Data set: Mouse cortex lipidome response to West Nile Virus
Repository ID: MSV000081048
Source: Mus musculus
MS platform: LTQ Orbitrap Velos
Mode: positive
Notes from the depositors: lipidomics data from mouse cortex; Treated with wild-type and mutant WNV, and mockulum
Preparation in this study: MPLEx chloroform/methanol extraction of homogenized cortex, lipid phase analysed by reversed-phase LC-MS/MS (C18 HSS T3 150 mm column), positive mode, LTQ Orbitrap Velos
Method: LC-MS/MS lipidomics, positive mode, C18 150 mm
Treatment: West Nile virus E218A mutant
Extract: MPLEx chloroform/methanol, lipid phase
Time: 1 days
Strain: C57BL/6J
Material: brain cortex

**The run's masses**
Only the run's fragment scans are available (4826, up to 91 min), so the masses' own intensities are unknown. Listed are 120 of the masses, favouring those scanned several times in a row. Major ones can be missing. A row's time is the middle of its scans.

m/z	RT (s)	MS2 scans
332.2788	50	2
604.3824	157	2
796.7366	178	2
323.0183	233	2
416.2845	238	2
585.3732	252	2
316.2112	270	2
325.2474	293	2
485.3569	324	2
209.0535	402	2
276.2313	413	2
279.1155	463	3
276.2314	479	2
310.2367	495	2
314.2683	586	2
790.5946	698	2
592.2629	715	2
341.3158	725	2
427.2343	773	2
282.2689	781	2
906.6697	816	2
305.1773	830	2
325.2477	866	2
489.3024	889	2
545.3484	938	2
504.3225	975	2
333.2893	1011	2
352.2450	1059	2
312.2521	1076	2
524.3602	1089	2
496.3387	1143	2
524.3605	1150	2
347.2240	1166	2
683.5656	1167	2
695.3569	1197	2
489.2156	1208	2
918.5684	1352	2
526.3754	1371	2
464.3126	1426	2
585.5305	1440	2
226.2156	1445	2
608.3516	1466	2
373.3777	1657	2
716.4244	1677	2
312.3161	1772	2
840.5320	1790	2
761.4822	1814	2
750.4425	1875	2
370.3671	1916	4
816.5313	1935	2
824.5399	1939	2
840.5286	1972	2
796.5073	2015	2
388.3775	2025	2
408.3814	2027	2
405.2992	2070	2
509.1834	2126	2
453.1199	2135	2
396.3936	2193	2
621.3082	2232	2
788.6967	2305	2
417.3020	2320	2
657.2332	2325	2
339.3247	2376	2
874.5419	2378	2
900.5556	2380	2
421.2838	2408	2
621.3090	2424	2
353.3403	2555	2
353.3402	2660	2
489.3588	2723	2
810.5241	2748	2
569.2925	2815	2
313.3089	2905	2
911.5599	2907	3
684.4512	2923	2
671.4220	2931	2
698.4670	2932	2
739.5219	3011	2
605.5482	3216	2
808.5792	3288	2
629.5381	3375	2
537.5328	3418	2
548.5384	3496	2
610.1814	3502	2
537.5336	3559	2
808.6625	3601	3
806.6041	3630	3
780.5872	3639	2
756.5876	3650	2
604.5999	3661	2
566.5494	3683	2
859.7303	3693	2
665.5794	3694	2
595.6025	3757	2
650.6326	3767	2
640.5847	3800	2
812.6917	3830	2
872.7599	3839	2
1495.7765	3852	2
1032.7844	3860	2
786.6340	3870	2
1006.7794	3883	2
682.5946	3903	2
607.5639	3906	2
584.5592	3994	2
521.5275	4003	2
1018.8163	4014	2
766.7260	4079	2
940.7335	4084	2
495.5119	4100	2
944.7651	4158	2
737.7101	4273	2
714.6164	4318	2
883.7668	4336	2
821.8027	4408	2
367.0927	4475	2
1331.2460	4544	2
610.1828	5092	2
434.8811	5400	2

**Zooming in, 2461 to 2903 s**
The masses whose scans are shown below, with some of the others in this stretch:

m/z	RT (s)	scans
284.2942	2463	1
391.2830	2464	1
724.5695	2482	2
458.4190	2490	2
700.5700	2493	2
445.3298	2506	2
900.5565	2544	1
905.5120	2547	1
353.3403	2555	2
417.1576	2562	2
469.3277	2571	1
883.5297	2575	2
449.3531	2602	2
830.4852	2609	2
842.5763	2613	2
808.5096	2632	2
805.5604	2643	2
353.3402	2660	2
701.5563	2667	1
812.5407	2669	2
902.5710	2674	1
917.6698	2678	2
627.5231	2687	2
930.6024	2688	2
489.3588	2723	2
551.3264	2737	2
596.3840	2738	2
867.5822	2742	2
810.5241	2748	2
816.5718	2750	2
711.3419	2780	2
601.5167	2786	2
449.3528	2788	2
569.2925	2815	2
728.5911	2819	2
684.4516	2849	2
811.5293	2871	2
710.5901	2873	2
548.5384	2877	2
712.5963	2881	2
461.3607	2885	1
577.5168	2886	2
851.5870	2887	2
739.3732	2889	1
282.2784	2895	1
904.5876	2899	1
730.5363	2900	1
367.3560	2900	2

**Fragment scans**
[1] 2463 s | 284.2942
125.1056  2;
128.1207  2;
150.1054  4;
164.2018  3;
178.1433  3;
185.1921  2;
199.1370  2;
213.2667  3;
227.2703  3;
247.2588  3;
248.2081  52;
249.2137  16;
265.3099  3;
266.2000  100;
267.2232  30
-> Best ion formula, uncertain: C18H38NO+. Much of the strong signal is not assigned to this ion.

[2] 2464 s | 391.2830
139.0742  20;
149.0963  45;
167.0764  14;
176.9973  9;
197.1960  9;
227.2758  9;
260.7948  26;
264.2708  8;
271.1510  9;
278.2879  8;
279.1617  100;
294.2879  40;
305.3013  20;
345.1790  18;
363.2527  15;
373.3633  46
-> Likely formula C24H38O4 ([M+H]+, ion C24H39O4+).

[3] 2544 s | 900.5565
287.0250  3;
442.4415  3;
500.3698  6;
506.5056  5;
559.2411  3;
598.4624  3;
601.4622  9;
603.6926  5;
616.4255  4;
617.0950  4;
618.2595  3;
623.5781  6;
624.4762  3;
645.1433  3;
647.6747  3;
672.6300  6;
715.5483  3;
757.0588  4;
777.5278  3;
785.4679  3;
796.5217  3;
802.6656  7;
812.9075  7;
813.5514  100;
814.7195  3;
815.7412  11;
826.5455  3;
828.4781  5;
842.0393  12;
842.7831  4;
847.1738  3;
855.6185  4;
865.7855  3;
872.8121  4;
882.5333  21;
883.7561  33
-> Composition C47H83NO13P+; not identified further. Class: Glycerophospholipids. This ion alone may not settle the call.
Annotated peaks: 672.6300 = C44H82NO3+; 623.5781 = C43H75O2+; 500.3698 = C24H55NO7P+

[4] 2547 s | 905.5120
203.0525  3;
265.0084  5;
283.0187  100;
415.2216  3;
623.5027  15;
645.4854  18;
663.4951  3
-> Lipid PI 38:6 (C47H79O13P, [M+Na]+); chains and positions are not fixed.
Annotated peaks: 283.0187 = C6H13NaO9P+; 265.0084 = C6H11NaO8P+

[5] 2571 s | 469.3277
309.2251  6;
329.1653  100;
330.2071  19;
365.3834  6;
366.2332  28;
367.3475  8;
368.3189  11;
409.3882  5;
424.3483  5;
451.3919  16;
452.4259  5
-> Best ion formula, uncertain: C28H46NaO4+.

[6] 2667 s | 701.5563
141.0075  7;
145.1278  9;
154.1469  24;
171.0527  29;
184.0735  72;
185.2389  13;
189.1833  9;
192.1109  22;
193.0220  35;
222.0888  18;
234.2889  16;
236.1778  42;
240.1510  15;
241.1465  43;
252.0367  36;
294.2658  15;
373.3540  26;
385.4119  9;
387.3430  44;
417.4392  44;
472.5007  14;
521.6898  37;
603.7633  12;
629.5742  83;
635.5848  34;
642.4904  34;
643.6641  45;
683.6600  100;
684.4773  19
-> [M+H]+ of SM 34:2;O2, C39H77N2O6P (rule-based lipid annotation).
Annotated peaks: 629.5742 = C37H78N2O3P+ (C2O3 lost); 222.0888 = C8H17NO4P+; 184.0735 = C5H15NO4P+; 171.0527 = C3H12N2O4P+

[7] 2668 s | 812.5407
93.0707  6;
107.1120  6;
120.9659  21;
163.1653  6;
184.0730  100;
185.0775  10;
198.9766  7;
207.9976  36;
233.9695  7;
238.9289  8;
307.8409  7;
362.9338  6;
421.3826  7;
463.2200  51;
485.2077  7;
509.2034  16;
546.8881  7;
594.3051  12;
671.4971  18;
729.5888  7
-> Composition C44H79NO10P+; not identified further. Class: Glycerophospholipids.
Annotated peaks: 421.3826 = C31H49+; 184.0730 = C5H15NO4P+; 93.0707 = C7H9+

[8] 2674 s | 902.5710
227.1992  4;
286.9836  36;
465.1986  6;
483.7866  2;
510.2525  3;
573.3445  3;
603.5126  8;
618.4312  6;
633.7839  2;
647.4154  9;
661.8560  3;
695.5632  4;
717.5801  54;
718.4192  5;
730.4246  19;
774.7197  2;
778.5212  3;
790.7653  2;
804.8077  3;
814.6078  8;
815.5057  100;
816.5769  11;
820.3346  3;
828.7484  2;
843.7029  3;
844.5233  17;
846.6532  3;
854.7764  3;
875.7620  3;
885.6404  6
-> Composition C47H85NO13P+; not identified further. Class: Glycerophospholipids. This ion alone may not settle the call.
Annotated peaks: 816.5769 = C44H83NO10P+ (C3H2O3 lost); 815.5057 = C43H76O12P+ (C4H9NO lost); 717.5801 = C41H82O7P+ (C6H3NO6 lost); 618.4312 = C29H65NO10P+; 603.5126 = C35H72O5P+; 286.9836 = C9H6NO8P+•

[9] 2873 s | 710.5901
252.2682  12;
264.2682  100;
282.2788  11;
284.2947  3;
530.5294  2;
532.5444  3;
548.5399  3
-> Composition C42H80NO7+; not identified further. Class: Sphingolipids.
Annotated peaks: 282.2788 = C18H36NO+; 264.2682 = C18H34N+; 252.2682 = C17H34N+

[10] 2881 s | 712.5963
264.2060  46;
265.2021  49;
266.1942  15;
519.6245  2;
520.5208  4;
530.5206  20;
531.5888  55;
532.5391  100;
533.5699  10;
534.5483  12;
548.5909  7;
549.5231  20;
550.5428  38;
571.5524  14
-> Best ion formula, uncertain: C42H80NO7+. The selected precursor is its M+2 isotope peak.

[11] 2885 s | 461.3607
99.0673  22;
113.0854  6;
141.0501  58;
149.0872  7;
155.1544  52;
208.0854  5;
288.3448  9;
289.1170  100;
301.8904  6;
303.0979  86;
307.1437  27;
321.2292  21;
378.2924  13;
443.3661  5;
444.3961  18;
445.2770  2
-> Composition C29H49O4+; not identified further. A better scan would help confirm this. Much of the strong signal is not assigned to this ion.

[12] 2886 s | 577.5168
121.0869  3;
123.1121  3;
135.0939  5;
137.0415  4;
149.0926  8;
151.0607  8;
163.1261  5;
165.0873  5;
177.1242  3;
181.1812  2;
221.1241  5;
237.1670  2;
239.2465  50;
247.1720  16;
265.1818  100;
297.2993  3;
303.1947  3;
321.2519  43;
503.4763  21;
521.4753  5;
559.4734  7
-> Composition C37H69O4+; not identified further. A better scan would help confirm this.

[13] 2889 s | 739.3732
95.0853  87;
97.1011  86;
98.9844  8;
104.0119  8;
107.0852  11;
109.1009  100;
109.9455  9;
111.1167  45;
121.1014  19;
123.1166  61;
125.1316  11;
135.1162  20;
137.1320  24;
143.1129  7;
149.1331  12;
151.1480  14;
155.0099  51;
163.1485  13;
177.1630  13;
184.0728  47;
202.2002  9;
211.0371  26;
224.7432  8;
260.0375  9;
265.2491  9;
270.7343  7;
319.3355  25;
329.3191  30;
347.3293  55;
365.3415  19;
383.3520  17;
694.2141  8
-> Low-mass fragments fit 163.1485 C12H19+, 151.1480 C11H19+, 149.1331 C11H17+, 137.1320 C10H17+, 135.1162 C10H15+, 125.1316 C9H17+, 123.1166 C9H15+, 121.1014 C9H13+, 111.1167 C8H15+, 109.1009 C8H13+, 107.0852 C8H11+, 97.1011 C7H13+, 95.0853 C7H11+. Formula: undetermined. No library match.

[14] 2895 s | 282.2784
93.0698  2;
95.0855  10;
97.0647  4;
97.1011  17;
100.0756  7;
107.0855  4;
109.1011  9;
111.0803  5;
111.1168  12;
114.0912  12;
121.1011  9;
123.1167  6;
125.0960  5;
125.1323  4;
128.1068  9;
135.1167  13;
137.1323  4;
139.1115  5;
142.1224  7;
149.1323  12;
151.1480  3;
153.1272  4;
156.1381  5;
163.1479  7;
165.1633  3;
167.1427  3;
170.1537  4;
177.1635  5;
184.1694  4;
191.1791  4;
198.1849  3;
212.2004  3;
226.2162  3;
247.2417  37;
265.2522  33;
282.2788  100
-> A weak lead: FA 18:1 amide, C18H35NO, [M+H]+.
Annotated peaks: 282.2788 = C18H36NO+ precursor; 265.2522 = C18H33O+ (NH3 lost); 247.2417 = C18H31+ (H2O + NH3 lost); 226.2162 = C14H28NO+ (C4H8 lost); 212.2004 = C13H26NO+ (C5H10 lost); 198.1849 = C12H24NO+ (C6H12 lost); 184.1694 = C11H22NO+ (C7H14 lost); 170.1537 = C10H20NO+ (C8H16 lost); 167.1427 = C11H19O+ (C7H17N lost); 165.1633 = C12H21+ (C6H15NO lost); 156.1381 = C9H18NO+ (C9H18 lost); 153.1272 = C10H17O+ (C8H19N lost); 151.1480 = C11H19+ (C7H17NO lost); 149.1323 = C11H17+; 142.1224 = C8H16NO+ (C10H20 lost); 139.1115 = C9H15O+ (C9H21N lost); 137.1323 = C10H17+ (C8H19NO lost); 135.1167 = C10H15+; 128.1068 = C7H14NO+ (C11H22 lost); 125.1323 = C9H17+ (C9H19NO lost); 125.0960 = C8H13O+ (C10H23N lost); 123.1167 = C9H15+ (C9H21NO lost); 121.1011 = C9H13+; 114.0912 = C6H12NO+ (C12H24 lost); 111.1168 = C8H15+ (C10H21NO lost); 111.0803 = C7H11O+ (C11H25N lost); 109.1011 = C8H13+ (C10H23NO lost); 107.0855 = C8H11+; 100.0756 = C5H10NO+ (C13H26 lost); 97.1011 = C7H13+ (C11H23NO lost); 97.0647 = C6H9O+ (C12H27N lost); 95.0855 = C7H11+ (C11H25NO lost); 93.0698 = C7H9+

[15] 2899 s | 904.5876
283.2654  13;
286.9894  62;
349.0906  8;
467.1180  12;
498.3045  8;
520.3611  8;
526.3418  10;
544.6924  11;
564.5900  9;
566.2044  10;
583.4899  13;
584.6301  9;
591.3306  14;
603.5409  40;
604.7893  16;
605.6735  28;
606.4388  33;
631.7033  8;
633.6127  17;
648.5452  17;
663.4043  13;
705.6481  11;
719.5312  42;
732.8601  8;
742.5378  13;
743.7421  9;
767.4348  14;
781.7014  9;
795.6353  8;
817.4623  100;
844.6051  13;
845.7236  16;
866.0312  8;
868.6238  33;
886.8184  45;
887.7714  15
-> Best ion formula, uncertain: C47H87NO13P+.

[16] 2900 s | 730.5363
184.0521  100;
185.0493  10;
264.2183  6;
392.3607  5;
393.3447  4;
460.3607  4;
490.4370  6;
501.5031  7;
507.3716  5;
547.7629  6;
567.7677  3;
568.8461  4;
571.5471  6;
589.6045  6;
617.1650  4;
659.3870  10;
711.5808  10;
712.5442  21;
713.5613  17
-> Probably PC 32:2, C40H76NO8P, as [M+H]+.
Annotated peaks: 501.5031 = C35H65O+; 490.4370 = C28H61NO3P+

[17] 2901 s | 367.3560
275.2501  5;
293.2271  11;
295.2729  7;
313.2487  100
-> Best ion formula, uncertain: C24H47O2+. A better scan would help confirm this. Much of the strong signal is not assigned to this ion.

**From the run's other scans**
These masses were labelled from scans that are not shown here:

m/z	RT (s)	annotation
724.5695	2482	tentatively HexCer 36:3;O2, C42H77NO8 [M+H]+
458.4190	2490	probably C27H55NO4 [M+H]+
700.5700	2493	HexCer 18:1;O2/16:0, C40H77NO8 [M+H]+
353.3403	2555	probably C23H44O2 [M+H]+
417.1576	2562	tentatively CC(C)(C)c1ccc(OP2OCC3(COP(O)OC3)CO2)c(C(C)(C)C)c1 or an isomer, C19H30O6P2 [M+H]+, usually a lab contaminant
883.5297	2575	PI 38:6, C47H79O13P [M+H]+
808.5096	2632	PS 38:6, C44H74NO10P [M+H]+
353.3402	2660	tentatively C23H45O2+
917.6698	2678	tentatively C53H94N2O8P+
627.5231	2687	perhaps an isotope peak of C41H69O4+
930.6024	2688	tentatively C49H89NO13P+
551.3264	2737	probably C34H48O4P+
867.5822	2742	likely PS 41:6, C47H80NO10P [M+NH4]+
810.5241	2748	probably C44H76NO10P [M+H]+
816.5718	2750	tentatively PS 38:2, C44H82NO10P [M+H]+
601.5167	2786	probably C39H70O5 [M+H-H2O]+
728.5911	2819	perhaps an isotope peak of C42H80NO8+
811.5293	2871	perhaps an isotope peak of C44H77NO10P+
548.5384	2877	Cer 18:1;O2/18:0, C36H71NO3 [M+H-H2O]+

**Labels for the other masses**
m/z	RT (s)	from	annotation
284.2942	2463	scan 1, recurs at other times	tentatively C18H38NO+ (the spectrum may be mixed) (perhaps background, or a peak's tail)
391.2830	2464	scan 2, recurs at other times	probably C24H38O4 [M+H]+ (perhaps background, or a peak's tail)
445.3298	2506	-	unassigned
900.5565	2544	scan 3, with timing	probably [M+NH4]+ of the molecule that gives 905.5120 (PI 38:6)
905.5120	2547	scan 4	PI 38:6, C47H79O13P [M+Na]+
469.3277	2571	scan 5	tentatively C28H46NaO4+
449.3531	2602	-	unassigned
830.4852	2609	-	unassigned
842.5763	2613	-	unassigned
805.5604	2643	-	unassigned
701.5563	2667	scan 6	SM 34:2;O2, C39H77N2O6P [M+H]+
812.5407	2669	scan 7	C44H79NO10P+
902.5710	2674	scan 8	probably C47H85NO13P+
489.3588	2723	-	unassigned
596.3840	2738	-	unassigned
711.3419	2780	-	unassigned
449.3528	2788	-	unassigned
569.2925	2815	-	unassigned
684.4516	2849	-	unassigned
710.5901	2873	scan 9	C42H80NO7+
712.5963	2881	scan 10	perhaps an isotope peak of C42H80NO7+
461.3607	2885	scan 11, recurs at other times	probably C29H49O4+ (the spectrum may be mixed) (perhaps background, or a peak's tail)
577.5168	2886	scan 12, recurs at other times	probably C37H69O4+ (perhaps background, or a peak's tail)
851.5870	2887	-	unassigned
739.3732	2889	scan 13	unassigned
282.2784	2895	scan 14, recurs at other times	tentatively FA 18:1 amide, C18H35NO [M+H]+, usually a lab contaminant (perhaps background, or a peak's tail)
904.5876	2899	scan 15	tentatively C47H87NO13P+
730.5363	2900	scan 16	likely PC 32:2, C40H76NO8P [M+H]+
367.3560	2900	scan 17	tentatively C24H47O2+ (the spectrum may be mixed)

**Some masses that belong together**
- At 2547 s, 2 masses probably come from one molecule, PI 38:6 (C47H79O13P): 905.5120 [M+Na]+ and 900.5565 [M+NH4]+.